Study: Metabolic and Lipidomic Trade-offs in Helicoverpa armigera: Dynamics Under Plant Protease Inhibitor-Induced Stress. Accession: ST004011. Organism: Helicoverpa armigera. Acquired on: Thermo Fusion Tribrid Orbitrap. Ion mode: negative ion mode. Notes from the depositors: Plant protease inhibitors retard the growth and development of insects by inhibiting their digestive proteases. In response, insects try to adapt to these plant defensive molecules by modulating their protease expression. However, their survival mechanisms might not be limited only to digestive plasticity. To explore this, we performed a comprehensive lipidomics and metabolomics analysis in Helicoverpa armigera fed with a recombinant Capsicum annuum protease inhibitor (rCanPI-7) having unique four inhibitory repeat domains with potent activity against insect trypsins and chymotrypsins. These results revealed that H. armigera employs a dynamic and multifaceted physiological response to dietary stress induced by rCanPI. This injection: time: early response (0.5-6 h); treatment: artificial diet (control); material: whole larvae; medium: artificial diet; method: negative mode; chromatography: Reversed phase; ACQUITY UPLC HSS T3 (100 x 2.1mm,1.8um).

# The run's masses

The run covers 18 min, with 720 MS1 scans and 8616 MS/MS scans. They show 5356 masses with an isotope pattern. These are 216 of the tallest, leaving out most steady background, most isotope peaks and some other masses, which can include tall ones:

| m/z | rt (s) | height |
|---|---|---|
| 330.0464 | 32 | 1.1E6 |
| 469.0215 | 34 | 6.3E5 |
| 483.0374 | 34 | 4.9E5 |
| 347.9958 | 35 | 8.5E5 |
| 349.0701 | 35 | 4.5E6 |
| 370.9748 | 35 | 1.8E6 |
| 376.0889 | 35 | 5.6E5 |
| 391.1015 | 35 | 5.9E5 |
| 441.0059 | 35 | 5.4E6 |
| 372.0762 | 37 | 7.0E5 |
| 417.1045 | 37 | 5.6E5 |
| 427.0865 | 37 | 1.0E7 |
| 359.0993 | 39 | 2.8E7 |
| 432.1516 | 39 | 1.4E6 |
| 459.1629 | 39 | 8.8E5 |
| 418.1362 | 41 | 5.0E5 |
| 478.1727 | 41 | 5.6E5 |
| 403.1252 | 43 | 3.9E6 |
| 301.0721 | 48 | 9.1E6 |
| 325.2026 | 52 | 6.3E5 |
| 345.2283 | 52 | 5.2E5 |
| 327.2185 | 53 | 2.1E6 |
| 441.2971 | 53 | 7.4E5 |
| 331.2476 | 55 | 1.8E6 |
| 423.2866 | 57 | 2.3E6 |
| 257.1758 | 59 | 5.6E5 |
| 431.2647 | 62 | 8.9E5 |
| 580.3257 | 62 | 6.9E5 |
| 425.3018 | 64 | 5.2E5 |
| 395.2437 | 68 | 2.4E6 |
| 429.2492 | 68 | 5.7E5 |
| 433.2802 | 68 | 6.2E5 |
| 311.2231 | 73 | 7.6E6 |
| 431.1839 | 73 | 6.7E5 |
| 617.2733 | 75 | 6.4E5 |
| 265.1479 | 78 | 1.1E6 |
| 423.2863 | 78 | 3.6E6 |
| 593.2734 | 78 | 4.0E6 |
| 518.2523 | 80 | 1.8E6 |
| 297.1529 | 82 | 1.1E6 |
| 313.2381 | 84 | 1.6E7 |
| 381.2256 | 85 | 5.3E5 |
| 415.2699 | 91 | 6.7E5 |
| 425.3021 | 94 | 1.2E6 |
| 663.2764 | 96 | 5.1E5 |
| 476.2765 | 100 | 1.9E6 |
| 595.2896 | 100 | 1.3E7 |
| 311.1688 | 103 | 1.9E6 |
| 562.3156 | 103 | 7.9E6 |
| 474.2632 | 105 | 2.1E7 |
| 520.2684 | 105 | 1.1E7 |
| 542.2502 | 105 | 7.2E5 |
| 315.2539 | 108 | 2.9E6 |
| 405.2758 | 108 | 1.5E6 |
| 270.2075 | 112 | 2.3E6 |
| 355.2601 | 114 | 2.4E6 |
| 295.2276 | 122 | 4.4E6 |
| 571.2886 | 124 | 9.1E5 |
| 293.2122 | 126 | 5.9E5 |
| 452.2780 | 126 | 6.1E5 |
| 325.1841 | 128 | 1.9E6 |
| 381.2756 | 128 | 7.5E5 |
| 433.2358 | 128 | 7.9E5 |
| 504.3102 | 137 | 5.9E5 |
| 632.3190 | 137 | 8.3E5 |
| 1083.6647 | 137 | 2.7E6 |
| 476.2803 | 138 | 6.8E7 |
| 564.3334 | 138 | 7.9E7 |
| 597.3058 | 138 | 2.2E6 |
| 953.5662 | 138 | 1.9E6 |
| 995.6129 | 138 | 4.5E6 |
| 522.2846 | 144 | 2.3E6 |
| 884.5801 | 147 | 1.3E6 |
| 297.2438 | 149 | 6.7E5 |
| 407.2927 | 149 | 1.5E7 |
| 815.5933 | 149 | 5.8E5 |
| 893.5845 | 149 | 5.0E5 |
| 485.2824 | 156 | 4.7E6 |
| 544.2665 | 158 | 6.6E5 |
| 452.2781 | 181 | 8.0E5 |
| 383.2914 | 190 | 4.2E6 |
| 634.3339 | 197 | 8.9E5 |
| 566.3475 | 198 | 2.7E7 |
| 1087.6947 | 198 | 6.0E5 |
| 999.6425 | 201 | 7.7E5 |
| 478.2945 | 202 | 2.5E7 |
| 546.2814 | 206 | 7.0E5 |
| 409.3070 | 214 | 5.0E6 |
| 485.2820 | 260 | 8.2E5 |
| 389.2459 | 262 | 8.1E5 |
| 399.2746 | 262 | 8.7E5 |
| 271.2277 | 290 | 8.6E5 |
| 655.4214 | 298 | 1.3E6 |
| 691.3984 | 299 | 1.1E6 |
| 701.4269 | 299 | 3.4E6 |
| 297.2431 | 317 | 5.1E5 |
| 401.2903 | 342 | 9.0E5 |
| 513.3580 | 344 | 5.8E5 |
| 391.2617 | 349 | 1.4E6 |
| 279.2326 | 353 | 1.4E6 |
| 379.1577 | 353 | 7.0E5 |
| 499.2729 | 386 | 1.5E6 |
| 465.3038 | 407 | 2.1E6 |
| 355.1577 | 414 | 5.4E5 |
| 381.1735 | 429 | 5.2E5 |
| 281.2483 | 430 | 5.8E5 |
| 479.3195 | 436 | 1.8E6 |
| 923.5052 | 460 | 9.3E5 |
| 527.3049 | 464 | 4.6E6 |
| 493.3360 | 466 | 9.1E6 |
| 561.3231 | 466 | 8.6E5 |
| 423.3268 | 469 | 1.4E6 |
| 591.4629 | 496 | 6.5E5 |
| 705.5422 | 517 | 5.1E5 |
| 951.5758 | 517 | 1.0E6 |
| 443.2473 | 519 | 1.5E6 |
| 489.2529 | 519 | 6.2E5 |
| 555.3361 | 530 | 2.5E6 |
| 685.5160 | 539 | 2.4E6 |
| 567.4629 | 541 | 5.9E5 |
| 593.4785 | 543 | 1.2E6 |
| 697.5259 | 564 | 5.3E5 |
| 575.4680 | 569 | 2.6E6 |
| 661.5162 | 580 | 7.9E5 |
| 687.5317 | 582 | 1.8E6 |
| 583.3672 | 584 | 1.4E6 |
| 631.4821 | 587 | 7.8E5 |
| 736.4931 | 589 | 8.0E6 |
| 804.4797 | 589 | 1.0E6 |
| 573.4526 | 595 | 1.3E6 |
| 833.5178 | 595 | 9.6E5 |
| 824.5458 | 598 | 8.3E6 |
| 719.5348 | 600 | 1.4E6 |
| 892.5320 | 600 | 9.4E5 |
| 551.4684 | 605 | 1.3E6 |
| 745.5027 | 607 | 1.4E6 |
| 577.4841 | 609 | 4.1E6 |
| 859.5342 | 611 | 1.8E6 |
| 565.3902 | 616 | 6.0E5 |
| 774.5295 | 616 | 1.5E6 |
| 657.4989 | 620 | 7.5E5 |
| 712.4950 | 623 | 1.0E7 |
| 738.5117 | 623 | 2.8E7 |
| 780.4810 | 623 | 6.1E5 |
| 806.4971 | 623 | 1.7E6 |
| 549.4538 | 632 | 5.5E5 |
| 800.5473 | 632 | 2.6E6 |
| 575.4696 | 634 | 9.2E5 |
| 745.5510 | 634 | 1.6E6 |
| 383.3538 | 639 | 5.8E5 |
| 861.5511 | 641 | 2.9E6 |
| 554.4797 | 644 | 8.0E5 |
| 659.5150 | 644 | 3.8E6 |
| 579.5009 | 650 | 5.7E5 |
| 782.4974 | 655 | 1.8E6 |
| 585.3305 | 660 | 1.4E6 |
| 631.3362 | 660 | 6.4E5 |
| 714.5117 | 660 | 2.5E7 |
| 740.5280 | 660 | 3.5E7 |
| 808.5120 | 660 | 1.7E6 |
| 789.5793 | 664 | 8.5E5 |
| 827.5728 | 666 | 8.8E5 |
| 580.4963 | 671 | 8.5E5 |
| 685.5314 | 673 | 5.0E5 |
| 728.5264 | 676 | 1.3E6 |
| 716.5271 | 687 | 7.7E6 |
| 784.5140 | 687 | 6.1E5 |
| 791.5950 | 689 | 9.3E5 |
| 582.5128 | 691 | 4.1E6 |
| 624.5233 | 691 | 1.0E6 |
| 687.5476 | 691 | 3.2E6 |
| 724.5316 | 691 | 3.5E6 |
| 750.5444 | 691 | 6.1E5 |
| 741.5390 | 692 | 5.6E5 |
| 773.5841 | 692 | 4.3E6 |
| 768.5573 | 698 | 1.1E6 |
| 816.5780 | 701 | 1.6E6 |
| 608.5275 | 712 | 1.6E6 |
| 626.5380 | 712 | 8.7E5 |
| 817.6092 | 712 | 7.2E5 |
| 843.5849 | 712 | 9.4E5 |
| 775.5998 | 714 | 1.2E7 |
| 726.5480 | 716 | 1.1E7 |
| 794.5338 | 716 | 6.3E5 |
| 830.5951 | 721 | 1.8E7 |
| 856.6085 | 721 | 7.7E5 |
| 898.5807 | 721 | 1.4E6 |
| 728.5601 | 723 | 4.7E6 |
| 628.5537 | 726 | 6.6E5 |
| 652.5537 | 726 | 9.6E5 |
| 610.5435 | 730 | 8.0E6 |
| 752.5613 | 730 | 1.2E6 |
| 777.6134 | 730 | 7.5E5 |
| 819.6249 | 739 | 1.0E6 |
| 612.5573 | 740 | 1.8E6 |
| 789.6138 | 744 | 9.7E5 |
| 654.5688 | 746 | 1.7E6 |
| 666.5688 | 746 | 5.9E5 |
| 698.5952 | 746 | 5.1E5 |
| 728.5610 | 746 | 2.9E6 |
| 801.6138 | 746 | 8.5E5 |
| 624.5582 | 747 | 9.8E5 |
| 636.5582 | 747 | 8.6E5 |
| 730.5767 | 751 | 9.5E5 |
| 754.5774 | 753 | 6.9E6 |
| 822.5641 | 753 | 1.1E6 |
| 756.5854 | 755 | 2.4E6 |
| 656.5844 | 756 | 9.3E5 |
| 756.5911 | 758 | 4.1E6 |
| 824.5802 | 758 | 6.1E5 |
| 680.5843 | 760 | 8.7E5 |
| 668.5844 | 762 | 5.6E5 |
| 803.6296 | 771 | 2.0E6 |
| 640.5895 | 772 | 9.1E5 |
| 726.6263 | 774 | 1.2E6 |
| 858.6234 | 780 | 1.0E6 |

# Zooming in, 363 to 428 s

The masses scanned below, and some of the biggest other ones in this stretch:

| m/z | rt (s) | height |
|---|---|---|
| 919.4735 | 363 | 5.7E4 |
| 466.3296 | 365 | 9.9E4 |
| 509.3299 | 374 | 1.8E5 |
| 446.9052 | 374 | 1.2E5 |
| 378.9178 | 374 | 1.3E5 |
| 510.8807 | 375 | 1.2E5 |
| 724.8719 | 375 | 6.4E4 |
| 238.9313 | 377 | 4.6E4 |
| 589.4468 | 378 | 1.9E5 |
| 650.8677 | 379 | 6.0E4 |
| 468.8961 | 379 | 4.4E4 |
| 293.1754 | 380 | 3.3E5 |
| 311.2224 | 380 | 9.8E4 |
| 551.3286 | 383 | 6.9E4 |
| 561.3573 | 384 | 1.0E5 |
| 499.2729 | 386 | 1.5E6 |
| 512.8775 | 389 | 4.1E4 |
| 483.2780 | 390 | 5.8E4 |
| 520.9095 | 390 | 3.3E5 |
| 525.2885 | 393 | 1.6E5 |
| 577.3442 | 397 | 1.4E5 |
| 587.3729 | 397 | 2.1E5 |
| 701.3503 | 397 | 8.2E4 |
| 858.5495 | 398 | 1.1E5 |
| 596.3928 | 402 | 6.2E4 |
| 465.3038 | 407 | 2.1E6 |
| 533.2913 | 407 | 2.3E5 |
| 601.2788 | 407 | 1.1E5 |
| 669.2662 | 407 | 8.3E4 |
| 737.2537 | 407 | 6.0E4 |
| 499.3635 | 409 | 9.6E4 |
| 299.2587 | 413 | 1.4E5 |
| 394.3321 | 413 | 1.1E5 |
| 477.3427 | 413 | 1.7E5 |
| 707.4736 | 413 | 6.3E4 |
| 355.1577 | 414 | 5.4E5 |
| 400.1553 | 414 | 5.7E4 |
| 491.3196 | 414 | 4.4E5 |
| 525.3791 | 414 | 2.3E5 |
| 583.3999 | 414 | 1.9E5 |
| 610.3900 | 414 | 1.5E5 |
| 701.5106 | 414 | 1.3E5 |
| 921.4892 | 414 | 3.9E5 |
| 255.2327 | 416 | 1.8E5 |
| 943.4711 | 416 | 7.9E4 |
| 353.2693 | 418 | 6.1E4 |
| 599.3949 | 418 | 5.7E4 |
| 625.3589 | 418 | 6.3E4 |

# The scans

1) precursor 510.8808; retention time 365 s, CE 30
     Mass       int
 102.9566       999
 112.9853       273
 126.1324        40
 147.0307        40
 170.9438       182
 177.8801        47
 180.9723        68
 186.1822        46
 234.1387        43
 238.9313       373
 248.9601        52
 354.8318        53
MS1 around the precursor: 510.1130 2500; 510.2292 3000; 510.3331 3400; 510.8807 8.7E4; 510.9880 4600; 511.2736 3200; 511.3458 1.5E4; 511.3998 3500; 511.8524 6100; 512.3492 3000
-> Reads as inorganic or metal-containing ion.

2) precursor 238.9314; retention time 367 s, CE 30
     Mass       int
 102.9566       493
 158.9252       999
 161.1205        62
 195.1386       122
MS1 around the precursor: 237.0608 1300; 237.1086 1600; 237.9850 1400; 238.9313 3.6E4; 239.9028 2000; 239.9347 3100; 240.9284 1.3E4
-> Reads as inorganic or metal-containing ion. A better scan would help confirm this.

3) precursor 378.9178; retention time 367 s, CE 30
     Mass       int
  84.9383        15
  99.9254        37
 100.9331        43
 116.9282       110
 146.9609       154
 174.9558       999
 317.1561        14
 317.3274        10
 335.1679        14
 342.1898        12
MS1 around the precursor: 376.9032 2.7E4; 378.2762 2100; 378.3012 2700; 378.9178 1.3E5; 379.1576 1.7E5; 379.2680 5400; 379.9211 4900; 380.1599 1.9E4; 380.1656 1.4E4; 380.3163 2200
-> Reads as inorganic or metal-containing ion. A better scan would help confirm this. The spectrum may be mixed.

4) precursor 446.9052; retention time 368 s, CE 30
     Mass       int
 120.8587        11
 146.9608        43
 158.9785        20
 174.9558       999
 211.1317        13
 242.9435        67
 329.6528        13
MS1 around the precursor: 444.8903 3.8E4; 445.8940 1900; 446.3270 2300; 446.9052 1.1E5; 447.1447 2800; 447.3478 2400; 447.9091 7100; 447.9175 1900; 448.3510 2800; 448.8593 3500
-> Reads as inorganic or metal-containing ion. A better scan would help confirm this.

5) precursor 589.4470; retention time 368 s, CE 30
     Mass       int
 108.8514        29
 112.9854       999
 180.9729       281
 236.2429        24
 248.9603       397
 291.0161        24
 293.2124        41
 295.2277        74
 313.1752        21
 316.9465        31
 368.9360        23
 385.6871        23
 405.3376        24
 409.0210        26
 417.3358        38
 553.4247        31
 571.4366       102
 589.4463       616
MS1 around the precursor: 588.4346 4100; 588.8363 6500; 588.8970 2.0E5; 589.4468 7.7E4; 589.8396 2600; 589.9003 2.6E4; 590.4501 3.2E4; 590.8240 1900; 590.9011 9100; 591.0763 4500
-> Tentative composition C36H61O6-. This ion alone may not settle the call. Much of the strong signal is not assigned to this ion. The spectrum may be mixed.

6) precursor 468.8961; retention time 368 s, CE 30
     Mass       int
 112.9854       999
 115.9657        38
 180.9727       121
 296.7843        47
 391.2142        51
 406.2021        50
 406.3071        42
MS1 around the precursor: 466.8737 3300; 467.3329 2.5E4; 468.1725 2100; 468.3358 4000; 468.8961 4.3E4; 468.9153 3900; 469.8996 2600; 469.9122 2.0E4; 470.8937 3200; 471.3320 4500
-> Reads as inorganic or metal-containing ion.

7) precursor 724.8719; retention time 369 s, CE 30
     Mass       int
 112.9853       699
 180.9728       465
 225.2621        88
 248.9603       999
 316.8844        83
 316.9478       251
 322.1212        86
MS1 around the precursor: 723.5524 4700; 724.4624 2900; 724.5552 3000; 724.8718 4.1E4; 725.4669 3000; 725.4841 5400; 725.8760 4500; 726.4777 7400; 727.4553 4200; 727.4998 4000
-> Reads as salt cluster ion (C11H7O18F6Na8-).

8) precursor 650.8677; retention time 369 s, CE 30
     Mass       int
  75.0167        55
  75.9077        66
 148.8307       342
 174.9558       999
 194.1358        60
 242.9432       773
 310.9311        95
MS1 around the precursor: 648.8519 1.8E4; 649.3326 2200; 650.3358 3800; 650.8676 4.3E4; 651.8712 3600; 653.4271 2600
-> Reads as inorganic or metal-containing ion.

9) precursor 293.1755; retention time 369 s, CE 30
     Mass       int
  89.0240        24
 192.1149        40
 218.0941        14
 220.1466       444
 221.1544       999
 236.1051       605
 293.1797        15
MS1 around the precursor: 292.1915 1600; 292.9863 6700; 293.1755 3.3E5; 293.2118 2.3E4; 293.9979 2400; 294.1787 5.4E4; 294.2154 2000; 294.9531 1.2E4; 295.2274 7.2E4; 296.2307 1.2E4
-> The ion is best explained as C17H25O4-.
Peak assignments: 220.1466 C14H20O2-•; 221.1544 C14H21O2- (C3H4O2 lost); 236.1051 C13H16O4-•

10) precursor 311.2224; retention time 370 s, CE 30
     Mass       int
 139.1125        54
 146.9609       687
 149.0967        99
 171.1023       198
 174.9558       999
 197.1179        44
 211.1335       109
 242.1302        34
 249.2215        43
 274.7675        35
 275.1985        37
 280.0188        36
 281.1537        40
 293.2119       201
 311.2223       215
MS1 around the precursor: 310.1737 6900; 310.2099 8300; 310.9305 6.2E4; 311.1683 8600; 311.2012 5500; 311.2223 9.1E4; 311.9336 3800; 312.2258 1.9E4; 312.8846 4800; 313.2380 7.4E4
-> Tentative composition C18H31O4-. Much of the strong signal is not assigned to this ion.

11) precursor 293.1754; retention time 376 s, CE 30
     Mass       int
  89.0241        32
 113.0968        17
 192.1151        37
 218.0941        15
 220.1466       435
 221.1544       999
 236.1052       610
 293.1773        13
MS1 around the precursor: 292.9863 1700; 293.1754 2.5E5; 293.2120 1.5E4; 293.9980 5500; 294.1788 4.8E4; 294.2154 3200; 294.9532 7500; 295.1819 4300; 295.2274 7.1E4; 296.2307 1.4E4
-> Level 4: C17H25O4-.
Peak assignments: 220.1466 C14H20O2-•; 221.1544 C14H21O2- (C3H4O2 lost); 236.1052 C13H16O4-•; 293.1773 precursor

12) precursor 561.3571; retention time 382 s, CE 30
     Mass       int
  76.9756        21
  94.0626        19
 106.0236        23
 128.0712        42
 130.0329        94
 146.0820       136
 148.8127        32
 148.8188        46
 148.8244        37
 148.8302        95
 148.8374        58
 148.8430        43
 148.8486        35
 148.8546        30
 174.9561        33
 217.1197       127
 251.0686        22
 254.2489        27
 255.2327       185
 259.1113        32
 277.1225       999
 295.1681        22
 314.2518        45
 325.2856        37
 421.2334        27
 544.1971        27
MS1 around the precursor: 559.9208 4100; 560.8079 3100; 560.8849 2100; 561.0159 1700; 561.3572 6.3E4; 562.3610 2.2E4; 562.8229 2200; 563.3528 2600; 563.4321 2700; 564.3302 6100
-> Composition C28H53N2O7S-; not identified further.
Peak assignments: 128.0712 C6H10NO2-; 130.0329 C5H8NOS-; 146.0820 C6H12NO3-; 217.1197 C9H17N2O4-; 255.2327 C16H31O2-; 314.2518 C18H36NOS-

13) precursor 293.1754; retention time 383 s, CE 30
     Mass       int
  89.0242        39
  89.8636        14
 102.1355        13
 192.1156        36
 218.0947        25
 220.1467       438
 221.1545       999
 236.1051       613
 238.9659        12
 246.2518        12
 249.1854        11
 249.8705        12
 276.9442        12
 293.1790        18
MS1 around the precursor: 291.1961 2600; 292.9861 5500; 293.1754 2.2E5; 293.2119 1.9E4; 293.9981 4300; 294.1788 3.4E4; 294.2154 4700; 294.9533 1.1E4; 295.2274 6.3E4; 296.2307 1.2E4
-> Precursor ion composition C17H25O4-; no structure assigned.
Peak assignments: 220.1467 C14H20O2-•; 221.1545 C14H21O2- (C3H4O2 lost); 236.1051 C13H16O4-•; 293.1790 precursor

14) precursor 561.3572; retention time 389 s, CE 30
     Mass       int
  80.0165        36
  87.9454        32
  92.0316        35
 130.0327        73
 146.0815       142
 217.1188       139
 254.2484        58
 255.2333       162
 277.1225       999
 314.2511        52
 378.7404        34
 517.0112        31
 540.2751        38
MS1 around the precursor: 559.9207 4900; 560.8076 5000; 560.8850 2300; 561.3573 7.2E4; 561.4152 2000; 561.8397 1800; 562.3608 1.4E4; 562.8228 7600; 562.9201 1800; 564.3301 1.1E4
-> Composition C28H53N2O7S-; not identified further.
Peak assignments: 130.0327 C5H8NOS-; 146.0815 C6H12NO3-; 217.1188 C9H17N2O4-; 254.2484 C16H32NO-; 255.2333 C16H31O2-; 314.2511 C18H36NOS-

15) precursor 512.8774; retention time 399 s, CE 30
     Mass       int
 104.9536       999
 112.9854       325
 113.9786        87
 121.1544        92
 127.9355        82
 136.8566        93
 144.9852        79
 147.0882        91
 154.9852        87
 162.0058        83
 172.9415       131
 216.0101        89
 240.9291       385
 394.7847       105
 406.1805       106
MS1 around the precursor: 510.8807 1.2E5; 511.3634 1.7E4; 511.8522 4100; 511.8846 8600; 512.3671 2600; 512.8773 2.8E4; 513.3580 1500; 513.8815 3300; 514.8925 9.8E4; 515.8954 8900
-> Reads as inorganic or metal-containing ion.

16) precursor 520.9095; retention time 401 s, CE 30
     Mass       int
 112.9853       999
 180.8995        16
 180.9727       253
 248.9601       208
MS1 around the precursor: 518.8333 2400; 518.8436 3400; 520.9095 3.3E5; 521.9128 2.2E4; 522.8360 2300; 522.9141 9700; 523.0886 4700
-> Reads as inorganic or metal-containing ion.

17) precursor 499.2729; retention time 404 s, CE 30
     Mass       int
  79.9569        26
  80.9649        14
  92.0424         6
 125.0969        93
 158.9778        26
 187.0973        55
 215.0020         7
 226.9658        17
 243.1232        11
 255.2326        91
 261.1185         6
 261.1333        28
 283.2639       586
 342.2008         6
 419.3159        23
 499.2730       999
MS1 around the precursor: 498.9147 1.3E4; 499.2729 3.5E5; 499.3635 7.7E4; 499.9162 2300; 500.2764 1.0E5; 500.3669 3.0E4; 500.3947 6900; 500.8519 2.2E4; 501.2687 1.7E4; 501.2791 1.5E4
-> Tentative composition C26H43O7S-.
Peak assignments: 125.0969 C8H13O-; 187.0973 C9H15O4-; 255.2326 C16H31O2-; 283.2639 C18H35O2-; 499.2730 precursor

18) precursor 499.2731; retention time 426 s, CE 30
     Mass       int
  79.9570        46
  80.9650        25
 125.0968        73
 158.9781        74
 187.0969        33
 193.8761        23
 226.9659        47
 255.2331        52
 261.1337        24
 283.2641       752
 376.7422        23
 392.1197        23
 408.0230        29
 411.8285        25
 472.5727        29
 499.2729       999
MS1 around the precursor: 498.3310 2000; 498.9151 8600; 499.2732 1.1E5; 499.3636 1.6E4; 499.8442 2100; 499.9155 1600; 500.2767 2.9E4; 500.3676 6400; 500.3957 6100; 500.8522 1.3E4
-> Tentative composition C26H43O7S-.
Peak assignments: 125.0968 C8H13O-; 187.0969 C9H15O4-; 255.2331 C16H31O2-; 283.2641 C18H35O2-; 499.2729 precursor

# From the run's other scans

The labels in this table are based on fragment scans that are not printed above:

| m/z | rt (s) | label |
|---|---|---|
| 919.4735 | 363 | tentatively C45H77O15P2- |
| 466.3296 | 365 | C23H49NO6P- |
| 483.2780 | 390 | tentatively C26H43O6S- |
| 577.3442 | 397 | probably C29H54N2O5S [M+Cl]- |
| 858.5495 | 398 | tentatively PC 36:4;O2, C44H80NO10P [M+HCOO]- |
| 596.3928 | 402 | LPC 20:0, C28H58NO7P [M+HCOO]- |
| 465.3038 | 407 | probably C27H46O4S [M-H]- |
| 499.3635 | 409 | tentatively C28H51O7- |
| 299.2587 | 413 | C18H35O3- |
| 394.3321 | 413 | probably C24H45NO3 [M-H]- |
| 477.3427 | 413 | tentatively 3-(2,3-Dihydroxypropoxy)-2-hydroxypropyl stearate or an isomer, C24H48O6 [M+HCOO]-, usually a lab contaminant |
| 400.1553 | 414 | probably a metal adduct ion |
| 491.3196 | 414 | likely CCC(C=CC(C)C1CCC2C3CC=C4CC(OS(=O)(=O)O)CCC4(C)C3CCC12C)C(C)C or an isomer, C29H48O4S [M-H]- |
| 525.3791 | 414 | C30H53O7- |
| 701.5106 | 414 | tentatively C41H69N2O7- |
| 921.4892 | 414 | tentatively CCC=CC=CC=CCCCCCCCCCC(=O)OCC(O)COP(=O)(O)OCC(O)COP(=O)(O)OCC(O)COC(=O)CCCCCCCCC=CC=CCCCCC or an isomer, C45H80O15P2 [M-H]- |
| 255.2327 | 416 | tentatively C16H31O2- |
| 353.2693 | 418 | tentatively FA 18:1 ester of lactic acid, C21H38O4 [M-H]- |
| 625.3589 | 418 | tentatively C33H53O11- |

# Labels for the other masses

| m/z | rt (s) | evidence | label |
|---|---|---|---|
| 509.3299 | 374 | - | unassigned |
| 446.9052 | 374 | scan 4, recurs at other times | probably an inorganic or metal-containing ion (perhaps background, or a peak's tail) |
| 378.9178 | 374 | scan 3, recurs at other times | probably an inorganic or metal-containing ion (perhaps background, or a peak's tail) |
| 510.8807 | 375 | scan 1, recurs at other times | probably an inorganic or metal-containing ion (perhaps background, or a peak's tail) |
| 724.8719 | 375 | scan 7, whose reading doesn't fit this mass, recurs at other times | unassigned (perhaps background, or a peak's tail) |
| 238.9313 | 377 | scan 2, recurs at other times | probably an inorganic or metal-containing ion (perhaps background, or a peak's tail) |
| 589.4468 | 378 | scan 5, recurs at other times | tentatively C36H61O6- (the spectrum may be mixed) (perhaps background, or a peak's tail) |
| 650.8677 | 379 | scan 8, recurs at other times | probably an inorganic or metal-containing ion (perhaps background, or a peak's tail) |
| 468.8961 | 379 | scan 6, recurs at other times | probably an inorganic or metal-containing ion (perhaps background, or a peak's tail) |
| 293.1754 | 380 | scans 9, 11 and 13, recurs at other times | C17H25O4- (perhaps background, or a peak's tail) |
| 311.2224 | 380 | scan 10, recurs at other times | tentatively C18H31O4- (the spectrum may be mixed) (perhaps background, or a peak's tail) |
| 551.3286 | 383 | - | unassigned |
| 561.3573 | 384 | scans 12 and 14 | C28H53N2O7S- |
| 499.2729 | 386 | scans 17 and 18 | tentatively C26H43O7S- |
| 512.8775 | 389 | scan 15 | probably an inorganic or metal-containing ion |
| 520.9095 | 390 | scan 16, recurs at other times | probably an inorganic or metal-containing ion (perhaps background, or a peak's tail) |
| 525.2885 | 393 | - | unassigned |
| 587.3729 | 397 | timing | probably [M+HCOO]- of the molecule that gives 577.3442 (C29H54N2O5S) |
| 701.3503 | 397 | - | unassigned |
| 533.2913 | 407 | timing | probably [M-H+HCOONa]- of the molecule that gives 465.3038 (C27H46O4S) |
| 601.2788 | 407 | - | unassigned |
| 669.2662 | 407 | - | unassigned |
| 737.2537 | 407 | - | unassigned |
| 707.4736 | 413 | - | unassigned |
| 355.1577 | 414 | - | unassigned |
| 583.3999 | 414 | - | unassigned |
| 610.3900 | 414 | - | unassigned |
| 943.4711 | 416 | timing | probably [M+Na-2H]- of the molecule that gives 921.4892 (C45H80O15P2) |
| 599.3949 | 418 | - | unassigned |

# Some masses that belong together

- At 397 s, 2 masses probably come from one molecule, C29H54N2O5S: 577.3442 [M+Cl]- and 587.3729 [M+HCOO]-.
- At 407 s, 2 masses probably come from one molecule, C27H46O4S: 465.3038 [M-H]- and 533.2913 [M-H+HCOONa]-.
- At 414 s, 2 masses probably come from one molecule, tentatively CCC=CC=CC=CCCCCCCCCCC(=O)OCC(O)COP(=O)(O)OCC(O)COP(=O)(O)OCC(O)COC(=O)CCCCCCCCC=CC=CCCCCC or an isomer (C45H80O15P2): 921.4892 [M-H]- and 943.4711 [M+Na-2H]-.